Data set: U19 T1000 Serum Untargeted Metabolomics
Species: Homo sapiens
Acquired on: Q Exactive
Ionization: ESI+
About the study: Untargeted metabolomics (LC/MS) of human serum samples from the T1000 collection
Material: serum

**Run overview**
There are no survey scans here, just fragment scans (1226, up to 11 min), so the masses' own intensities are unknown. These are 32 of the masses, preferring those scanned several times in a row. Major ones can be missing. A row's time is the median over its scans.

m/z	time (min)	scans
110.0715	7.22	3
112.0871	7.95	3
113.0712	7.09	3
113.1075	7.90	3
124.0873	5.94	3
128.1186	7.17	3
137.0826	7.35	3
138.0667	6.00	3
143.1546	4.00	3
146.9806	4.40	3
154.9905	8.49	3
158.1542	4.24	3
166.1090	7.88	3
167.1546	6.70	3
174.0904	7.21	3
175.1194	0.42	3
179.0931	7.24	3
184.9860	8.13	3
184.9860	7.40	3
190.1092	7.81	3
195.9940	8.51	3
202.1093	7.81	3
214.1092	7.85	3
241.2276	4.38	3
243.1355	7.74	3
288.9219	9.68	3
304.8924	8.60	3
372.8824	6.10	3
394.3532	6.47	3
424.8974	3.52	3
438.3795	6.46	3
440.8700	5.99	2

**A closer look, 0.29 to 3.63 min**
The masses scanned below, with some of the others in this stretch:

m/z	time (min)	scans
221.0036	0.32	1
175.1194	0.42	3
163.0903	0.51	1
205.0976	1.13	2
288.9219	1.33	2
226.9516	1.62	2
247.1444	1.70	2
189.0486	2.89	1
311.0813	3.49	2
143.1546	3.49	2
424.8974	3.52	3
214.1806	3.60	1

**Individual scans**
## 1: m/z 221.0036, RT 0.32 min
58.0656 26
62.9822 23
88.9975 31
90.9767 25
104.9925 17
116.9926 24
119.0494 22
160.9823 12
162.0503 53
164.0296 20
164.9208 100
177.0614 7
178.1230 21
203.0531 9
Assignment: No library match. No confident formula. Mass differences fit C2H4O2 to 160.9823.

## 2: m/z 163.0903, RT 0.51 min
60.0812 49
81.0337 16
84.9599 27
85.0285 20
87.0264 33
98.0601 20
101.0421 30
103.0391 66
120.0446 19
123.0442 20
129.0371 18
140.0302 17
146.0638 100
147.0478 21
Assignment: Ion C6H15N2OS+, likely [M+H]+ of C6H14N2OS; structure open. Estimated probability 0.82.
Ranked candidates for C6H14N2OS [M+H]+:
2-(2-amino-2-methylpropyl)sulfanylacetamide, CC(C)(N)CSCC(N)=O, p=14%
2-(1-oxo-1,4-thiazinan-4-yl)ethanamine, NCCN1CCS(=O)CC1, p=7%
not listed, p=79%
Peak formulas, by exact mass:
m/z 60.0812 C3H10N+
m/z 81.0337 C5H5O+
m/z 87.0264 C4H7S+ (loss of C2H8N2O)
m/z 98.0601 C5H8NO+
m/z 101.0421 C5H9S+ (loss of CH6N2O)
m/z 146.0638 C6H12NOS+ (loss of NH3)

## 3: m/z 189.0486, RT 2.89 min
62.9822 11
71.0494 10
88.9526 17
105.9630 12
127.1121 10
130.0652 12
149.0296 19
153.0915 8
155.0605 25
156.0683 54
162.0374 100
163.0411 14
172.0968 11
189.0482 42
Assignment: Ion formula probably C10H9N2S+. This spectrum alone may not be enough to confirm it. Estimated probability 0.84.
Peak formulas, by exact mass:
m/z 130.0652 C9H8N+ (loss of CHNS)
m/z 149.0296 C8H7NS+•
m/z 155.0605 C10H7N2+ (loss of H2S)
m/z 156.0683 C10H8N2+•
m/z 162.0374 C9H8NS+ (loss of HCN)
m/z 189.0482 C10H9N2S+ precursor

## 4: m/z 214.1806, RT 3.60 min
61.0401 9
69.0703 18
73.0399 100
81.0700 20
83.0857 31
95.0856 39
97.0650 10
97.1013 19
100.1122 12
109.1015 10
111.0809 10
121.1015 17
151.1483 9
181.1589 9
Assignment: Ion formula probably C12H24NO2+. Estimated probability 0.83.
Peak formulas, by exact mass:
m/z 69.0703 C5H9+
m/z 81.0700 C6H9+
m/z 83.0857 C6H11+
m/z 95.0856 C7H11+
m/z 97.0650 C6H9O+
m/z 97.1013 C7H13+
m/z 100.1122 C6H14N+
m/z 109.1015 C8H13+
m/z 111.0809 C7H11O+
m/z 121.1015 C9H13+
m/z 151.1483 C11H19+ (loss of CH5NO2)

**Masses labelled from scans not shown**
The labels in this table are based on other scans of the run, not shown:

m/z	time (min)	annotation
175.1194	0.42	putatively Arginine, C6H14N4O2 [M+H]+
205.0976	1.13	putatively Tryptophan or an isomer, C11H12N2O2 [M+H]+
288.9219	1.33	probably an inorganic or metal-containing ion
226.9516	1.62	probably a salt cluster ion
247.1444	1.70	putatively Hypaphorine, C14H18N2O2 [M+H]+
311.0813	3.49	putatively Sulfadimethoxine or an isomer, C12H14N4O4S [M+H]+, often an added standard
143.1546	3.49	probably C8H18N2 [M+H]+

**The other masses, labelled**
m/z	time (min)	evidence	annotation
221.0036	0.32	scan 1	no label
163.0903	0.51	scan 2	probably C6H14N2OS [M+H]+
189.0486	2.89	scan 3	tentatively C10H9N2S+
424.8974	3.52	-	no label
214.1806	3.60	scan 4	tentatively C12H24NO2+